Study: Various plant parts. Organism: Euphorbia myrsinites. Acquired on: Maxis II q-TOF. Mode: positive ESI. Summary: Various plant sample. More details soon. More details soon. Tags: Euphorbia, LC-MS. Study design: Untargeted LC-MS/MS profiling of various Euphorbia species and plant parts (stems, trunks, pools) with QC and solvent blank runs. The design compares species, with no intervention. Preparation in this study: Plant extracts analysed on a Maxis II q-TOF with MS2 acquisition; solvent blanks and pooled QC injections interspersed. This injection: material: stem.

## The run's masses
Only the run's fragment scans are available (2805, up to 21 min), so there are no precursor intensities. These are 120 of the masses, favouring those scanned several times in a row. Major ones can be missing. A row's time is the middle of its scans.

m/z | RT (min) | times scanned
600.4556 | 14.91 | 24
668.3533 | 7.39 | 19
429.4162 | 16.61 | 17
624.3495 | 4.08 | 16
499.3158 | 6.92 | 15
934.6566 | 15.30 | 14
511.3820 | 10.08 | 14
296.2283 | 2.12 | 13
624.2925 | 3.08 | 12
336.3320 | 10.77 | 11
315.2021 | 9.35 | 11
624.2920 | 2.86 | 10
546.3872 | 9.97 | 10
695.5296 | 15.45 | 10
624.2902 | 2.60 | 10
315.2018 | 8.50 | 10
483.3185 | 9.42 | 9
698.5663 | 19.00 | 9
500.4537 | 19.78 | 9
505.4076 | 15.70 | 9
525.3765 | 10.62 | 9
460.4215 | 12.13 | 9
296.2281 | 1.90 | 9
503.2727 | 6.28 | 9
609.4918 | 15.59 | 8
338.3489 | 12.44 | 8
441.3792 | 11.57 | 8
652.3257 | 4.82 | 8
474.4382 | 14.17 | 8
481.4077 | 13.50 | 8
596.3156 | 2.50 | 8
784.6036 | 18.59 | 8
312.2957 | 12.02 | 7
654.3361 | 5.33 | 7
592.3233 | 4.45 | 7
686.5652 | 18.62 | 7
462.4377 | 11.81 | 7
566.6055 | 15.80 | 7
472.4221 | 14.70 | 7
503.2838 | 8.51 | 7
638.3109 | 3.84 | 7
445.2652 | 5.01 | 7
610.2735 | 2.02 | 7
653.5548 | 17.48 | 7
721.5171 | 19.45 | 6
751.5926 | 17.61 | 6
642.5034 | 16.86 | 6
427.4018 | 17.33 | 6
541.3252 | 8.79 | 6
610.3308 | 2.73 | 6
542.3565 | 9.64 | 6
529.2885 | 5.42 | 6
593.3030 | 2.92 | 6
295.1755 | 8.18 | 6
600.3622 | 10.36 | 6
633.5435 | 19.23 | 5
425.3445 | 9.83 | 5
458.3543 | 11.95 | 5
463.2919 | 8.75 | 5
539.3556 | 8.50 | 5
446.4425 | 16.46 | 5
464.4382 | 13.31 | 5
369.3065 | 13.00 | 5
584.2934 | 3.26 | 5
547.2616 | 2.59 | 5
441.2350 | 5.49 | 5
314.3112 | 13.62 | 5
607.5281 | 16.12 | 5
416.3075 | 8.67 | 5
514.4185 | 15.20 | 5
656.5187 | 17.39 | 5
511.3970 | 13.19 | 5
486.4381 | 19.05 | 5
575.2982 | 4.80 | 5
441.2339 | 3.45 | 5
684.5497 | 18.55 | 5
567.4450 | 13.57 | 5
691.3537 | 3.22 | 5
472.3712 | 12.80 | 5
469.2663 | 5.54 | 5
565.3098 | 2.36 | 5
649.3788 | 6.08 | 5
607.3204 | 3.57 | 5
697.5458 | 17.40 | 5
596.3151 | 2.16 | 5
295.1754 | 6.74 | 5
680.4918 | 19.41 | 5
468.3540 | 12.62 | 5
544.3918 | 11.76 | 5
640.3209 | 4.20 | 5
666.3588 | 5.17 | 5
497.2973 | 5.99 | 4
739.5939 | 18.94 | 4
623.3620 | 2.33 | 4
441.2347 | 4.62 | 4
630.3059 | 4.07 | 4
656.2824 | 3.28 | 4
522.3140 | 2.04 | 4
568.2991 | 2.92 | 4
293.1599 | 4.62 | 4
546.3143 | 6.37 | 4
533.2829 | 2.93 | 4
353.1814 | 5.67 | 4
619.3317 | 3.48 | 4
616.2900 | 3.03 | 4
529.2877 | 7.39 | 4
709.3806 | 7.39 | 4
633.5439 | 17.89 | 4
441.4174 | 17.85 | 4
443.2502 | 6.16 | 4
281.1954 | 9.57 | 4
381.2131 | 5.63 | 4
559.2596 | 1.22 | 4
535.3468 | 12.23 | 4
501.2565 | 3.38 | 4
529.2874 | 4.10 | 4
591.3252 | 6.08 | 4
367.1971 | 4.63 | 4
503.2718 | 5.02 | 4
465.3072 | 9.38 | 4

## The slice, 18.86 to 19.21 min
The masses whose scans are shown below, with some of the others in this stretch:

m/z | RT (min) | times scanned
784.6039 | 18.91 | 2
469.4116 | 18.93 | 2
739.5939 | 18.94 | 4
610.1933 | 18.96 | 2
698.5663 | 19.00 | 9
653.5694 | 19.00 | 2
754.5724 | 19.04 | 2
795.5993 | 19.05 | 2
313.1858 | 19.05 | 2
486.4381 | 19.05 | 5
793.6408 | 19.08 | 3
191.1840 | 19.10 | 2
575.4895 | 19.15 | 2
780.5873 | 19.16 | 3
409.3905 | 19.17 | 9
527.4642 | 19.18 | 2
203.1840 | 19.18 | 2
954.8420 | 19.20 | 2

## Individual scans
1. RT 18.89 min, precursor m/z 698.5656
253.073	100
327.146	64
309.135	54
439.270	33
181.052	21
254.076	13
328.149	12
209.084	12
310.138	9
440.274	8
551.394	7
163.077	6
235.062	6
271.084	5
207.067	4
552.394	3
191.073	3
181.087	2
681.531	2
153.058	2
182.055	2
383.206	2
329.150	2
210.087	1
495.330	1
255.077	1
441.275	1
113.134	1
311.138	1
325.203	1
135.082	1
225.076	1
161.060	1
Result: Ion formula probably C40H76NO8+.

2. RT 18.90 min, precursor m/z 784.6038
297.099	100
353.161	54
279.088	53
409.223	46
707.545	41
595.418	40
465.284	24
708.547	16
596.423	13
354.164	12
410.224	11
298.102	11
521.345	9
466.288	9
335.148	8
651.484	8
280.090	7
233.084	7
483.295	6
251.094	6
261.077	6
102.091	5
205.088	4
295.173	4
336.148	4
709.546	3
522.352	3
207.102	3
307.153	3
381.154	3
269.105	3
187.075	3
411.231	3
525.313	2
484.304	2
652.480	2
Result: Ion formula probably C48H82NO7+. This scan alone may not settle the call. (p = 0.75).
Peak assignments:
m/z 261.077 C14H13O5+
m/z 279.088 C14H15O6+
m/z 335.148 C18H23O6+
m/z 353.161 C18H25O7+
m/z 409.223 C22H33O7+
m/z 465.284 C26H41O7+
m/z 521.345 C30H49O7+

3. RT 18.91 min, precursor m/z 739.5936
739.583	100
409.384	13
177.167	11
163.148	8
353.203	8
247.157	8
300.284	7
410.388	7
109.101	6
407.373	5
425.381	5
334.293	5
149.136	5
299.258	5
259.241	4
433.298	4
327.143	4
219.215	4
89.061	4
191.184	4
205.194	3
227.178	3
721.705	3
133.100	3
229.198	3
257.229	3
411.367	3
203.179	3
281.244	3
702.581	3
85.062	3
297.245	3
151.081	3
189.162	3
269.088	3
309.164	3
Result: Fragments with one fitting formula: 163.148 C12H19+, 89.061 C4H9O2+.

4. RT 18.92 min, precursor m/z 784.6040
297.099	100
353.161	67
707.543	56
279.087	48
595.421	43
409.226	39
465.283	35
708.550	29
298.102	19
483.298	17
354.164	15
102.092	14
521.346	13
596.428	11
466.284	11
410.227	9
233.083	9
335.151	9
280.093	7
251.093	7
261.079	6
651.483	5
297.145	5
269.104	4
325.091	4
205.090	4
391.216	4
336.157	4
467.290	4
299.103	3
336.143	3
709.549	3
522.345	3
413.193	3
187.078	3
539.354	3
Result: Ion formula probably C48H82NO7+. This scan alone may not settle the call. (p = 0.74).
Peak assignments:
m/z 279.087 C14H15O6+
m/z 297.145 C19H21O3+
m/z 353.161 C18H25O7+
m/z 465.283 C26H41O7+
m/z 521.346 C30H49O7+
m/z 596.428 C37H58NO5+
m/z 708.550 C45H74NO5+ (C3H8O2 lost)

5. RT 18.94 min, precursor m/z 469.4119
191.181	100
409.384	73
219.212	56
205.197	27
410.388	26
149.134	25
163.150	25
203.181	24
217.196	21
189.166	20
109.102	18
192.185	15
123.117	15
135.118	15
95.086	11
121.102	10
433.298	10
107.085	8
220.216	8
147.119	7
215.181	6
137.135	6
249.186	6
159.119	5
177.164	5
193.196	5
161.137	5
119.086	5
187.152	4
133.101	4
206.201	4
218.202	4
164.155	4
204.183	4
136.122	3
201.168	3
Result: Formula candidates: C31H53N2O+, score 0.12. Fragments with one fitting formula: 149.134 C11H17+, 135.118 C10H15+, 121.102 C9H13+, 109.102 C8H13+, 95.086 C7H11+.

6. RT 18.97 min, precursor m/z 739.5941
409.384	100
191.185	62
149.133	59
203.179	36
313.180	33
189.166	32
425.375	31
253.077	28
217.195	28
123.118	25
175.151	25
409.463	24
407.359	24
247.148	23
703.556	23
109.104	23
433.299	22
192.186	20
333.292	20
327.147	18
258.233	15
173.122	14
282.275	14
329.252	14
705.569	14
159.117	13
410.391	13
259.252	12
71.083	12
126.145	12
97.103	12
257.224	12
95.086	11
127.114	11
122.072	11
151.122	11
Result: Fragments with one fitting formula: 149.133 C11H17+, 123.118 C9H15+, 97.103 C7H13+.

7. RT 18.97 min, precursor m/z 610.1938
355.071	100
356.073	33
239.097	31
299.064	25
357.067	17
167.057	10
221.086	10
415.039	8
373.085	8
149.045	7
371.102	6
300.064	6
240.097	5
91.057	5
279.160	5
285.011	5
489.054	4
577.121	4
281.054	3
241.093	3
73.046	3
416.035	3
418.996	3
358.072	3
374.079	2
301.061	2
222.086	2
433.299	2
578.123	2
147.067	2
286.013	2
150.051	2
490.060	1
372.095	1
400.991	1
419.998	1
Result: Likely siloxane background ion. (p = 0.95)

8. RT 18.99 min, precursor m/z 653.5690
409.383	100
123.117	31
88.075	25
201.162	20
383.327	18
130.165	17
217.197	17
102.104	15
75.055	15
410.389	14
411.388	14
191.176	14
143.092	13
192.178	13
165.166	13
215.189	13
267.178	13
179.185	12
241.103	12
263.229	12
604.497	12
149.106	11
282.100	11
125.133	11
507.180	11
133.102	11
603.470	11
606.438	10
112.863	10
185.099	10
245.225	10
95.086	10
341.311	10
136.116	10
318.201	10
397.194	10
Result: Fragments with one fitting formula: 125.133 C9H17+, 102.104 C4H12N3+, 95.086 C7H11+, 88.075 C4H10NO+, 75.055 C2H7N2O+.

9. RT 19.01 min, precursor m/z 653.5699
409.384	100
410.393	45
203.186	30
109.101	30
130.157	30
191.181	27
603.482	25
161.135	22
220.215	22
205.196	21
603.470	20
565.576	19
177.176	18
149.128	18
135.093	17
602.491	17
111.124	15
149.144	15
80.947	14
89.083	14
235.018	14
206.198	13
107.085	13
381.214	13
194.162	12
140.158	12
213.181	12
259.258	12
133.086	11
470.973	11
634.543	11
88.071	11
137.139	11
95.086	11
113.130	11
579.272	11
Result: Fragments with one fitting formula: 130.157 C8H20N+, 95.086 C7H11+.

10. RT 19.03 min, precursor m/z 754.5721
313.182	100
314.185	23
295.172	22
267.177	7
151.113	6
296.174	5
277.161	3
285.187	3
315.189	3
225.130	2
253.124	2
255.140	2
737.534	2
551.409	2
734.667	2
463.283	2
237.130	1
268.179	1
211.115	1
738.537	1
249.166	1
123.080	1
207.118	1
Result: Formula candidates: C43H81NO7P+, score 0.17. Fragments with one fitting formula: 151.113 C10H15O+.

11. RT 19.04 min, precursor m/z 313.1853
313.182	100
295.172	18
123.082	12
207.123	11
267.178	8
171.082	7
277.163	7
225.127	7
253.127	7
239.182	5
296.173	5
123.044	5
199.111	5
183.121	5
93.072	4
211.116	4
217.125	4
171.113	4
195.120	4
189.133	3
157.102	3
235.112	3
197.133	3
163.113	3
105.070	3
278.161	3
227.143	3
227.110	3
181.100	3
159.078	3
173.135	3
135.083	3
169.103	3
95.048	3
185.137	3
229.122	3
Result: Losses from the precursor: 2 H2O to 277.163, CH2O2 to 267.178. Fragments with one fitting formula: 123.082 C8H11O+.

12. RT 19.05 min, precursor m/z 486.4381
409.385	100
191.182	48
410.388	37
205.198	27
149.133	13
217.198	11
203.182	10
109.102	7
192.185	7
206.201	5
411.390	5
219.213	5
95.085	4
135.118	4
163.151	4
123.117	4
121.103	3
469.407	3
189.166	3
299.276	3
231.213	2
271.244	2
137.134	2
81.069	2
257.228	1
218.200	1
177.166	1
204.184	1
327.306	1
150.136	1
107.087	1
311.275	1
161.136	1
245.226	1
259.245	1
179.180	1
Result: Fragments with one fitting formula: 149.133 C11H17+, 109.102 C8H13+.

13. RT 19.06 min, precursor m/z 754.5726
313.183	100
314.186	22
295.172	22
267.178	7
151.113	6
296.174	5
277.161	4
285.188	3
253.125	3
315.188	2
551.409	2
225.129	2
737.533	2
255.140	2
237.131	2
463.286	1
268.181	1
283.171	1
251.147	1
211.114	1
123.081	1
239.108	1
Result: Formula candidates: C43H81NO7P+, score 0.24.

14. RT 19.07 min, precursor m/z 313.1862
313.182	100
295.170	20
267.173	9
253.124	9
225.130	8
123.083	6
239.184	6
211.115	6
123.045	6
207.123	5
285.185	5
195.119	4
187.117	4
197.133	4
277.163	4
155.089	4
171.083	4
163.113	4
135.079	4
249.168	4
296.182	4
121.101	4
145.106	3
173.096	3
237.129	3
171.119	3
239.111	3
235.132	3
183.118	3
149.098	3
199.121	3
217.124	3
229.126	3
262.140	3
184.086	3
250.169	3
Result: Losses from the precursor: 2 H2O to 277.163, CH2O2 + H2O to 249.168, C2H2O3 to 239.184.

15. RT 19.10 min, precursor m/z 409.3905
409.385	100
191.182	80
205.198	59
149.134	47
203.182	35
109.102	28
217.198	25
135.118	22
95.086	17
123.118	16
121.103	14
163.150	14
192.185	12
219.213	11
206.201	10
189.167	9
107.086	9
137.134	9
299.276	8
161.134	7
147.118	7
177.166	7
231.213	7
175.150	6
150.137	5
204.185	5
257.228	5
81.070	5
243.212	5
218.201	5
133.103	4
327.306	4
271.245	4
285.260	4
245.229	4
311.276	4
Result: Possibly a dimer of the ion at 205.198. Fragments with one fitting formula: 137.134 C10H17+, 135.118 C10H15+, 123.118 C9H15+, 121.103 C9H13+, 109.102 C8H13+, 107.086 C8H11+.

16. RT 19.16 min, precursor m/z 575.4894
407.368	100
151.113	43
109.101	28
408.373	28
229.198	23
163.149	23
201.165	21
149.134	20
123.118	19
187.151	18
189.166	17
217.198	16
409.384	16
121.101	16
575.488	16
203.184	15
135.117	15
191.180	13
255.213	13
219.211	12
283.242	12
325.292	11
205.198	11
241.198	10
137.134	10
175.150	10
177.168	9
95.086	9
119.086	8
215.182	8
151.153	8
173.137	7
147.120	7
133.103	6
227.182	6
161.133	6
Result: Ion formula probably C40H63O2+. This scan alone may not settle the call. (p = 0.69).
Peak assignments:
m/z 95.086 C7H11+
m/z 109.101 C8H13+
m/z 119.086 C9H11+
m/z 121.101 C9H13+
m/z 123.118 C9H15+
m/z 135.117 C10H15+
m/z 149.134 C11H17+
m/z 151.113 C10H15O+
m/z 161.133 C12H17+
m/z 163.149 C12H19+
m/z 189.166 C14H21+
m/z 191.180 C14H23+
m/z 201.165 C15H21+
m/z 215.182 C16H23+
m/z 219.211 C16H27+
m/z 227.182 C17H23+
m/z 255.213 C19H27+
m/z 283.242 C21H31+
m/z 407.368 C30H47+
m/z 409.384 C30H49+

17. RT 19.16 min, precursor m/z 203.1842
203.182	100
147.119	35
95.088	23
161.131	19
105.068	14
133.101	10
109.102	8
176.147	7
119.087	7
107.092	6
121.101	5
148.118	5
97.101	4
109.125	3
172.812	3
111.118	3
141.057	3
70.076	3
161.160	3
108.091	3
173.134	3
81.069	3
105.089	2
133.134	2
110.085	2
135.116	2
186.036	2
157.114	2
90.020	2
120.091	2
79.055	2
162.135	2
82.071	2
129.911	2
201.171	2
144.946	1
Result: No confident match or formula.

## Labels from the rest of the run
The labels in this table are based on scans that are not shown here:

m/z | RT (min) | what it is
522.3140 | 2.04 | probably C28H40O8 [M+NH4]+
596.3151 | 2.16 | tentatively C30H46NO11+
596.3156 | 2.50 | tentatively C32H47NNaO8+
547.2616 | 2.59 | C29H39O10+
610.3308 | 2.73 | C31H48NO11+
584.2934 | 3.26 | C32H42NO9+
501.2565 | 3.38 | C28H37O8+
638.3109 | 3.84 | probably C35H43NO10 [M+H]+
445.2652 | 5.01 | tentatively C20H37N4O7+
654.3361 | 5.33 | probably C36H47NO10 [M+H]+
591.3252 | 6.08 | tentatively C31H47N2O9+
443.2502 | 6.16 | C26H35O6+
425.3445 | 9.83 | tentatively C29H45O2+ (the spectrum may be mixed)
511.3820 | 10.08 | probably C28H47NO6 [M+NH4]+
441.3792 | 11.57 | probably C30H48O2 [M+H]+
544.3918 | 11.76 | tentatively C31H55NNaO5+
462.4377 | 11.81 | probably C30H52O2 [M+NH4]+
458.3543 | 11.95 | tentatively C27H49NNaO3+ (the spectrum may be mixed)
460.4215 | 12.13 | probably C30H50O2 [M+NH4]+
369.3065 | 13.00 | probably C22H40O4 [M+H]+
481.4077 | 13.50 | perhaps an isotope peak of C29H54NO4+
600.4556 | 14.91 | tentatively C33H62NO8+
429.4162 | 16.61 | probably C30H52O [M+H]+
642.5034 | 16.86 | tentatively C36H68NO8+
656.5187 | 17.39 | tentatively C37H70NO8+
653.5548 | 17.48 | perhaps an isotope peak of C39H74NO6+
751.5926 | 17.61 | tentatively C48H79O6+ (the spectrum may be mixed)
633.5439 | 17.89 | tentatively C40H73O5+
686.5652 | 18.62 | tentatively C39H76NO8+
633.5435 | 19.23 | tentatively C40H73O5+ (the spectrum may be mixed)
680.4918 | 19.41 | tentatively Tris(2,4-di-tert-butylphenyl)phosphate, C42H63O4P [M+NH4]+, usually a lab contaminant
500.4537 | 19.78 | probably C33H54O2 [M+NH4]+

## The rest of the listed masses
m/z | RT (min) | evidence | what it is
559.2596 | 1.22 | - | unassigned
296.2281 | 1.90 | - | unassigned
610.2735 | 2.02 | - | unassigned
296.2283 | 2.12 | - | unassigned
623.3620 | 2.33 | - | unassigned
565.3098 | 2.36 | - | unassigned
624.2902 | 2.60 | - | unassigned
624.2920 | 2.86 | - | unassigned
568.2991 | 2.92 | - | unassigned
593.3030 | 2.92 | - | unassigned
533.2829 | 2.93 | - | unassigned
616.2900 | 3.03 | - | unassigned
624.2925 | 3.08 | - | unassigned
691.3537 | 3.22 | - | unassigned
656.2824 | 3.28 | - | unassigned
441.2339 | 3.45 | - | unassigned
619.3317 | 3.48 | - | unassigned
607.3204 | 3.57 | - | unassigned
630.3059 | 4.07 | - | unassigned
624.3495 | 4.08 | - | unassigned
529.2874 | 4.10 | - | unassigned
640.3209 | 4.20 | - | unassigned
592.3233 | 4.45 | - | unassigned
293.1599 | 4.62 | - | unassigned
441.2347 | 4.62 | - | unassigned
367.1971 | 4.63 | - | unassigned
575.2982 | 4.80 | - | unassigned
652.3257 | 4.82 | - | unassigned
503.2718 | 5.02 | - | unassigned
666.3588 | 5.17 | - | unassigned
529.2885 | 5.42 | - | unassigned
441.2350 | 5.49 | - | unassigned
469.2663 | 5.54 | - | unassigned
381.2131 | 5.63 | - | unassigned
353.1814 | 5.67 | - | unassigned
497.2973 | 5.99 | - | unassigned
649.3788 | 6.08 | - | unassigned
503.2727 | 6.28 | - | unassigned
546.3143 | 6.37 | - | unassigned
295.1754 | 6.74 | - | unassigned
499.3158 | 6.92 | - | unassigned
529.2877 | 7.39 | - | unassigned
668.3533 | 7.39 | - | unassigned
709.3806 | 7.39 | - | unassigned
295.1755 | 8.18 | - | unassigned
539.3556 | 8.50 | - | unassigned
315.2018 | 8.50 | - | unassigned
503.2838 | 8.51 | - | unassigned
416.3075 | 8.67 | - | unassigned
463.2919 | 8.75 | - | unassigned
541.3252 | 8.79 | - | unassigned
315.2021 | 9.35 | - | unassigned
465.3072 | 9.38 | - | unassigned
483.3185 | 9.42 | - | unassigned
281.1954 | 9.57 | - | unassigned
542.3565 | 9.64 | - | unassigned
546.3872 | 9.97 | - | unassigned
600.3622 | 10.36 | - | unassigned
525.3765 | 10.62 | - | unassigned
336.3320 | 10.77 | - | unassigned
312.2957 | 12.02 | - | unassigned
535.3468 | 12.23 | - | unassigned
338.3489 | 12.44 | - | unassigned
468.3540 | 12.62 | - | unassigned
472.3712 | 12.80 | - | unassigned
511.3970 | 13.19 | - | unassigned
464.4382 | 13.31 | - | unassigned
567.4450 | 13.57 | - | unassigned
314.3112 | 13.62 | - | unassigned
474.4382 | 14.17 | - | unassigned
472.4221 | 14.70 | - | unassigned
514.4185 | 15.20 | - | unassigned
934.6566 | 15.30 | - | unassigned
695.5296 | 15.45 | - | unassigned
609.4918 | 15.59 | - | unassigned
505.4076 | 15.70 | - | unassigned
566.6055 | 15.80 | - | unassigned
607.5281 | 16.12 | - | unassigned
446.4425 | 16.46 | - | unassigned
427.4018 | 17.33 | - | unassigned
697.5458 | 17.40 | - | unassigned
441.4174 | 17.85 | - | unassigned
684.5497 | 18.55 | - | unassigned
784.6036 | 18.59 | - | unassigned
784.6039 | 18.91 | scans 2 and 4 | tentatively C48H82NO7+
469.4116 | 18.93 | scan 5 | unassigned
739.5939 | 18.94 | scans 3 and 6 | unassigned
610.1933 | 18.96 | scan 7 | probably a siloxane background ion
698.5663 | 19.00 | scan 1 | tentatively C40H76NO8+
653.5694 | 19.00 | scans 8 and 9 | unassigned
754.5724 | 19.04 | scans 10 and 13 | unassigned
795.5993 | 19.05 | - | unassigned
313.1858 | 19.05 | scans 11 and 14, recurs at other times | unassigned (perhaps background, or a peak's tail)
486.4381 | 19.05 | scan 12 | unassigned
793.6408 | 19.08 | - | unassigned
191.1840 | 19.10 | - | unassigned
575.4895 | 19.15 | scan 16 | tentatively C40H63O2+
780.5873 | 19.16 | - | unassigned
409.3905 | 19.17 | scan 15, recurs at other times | unassigned (perhaps background, or a peak's tail)
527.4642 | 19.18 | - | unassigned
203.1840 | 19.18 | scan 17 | unassigned
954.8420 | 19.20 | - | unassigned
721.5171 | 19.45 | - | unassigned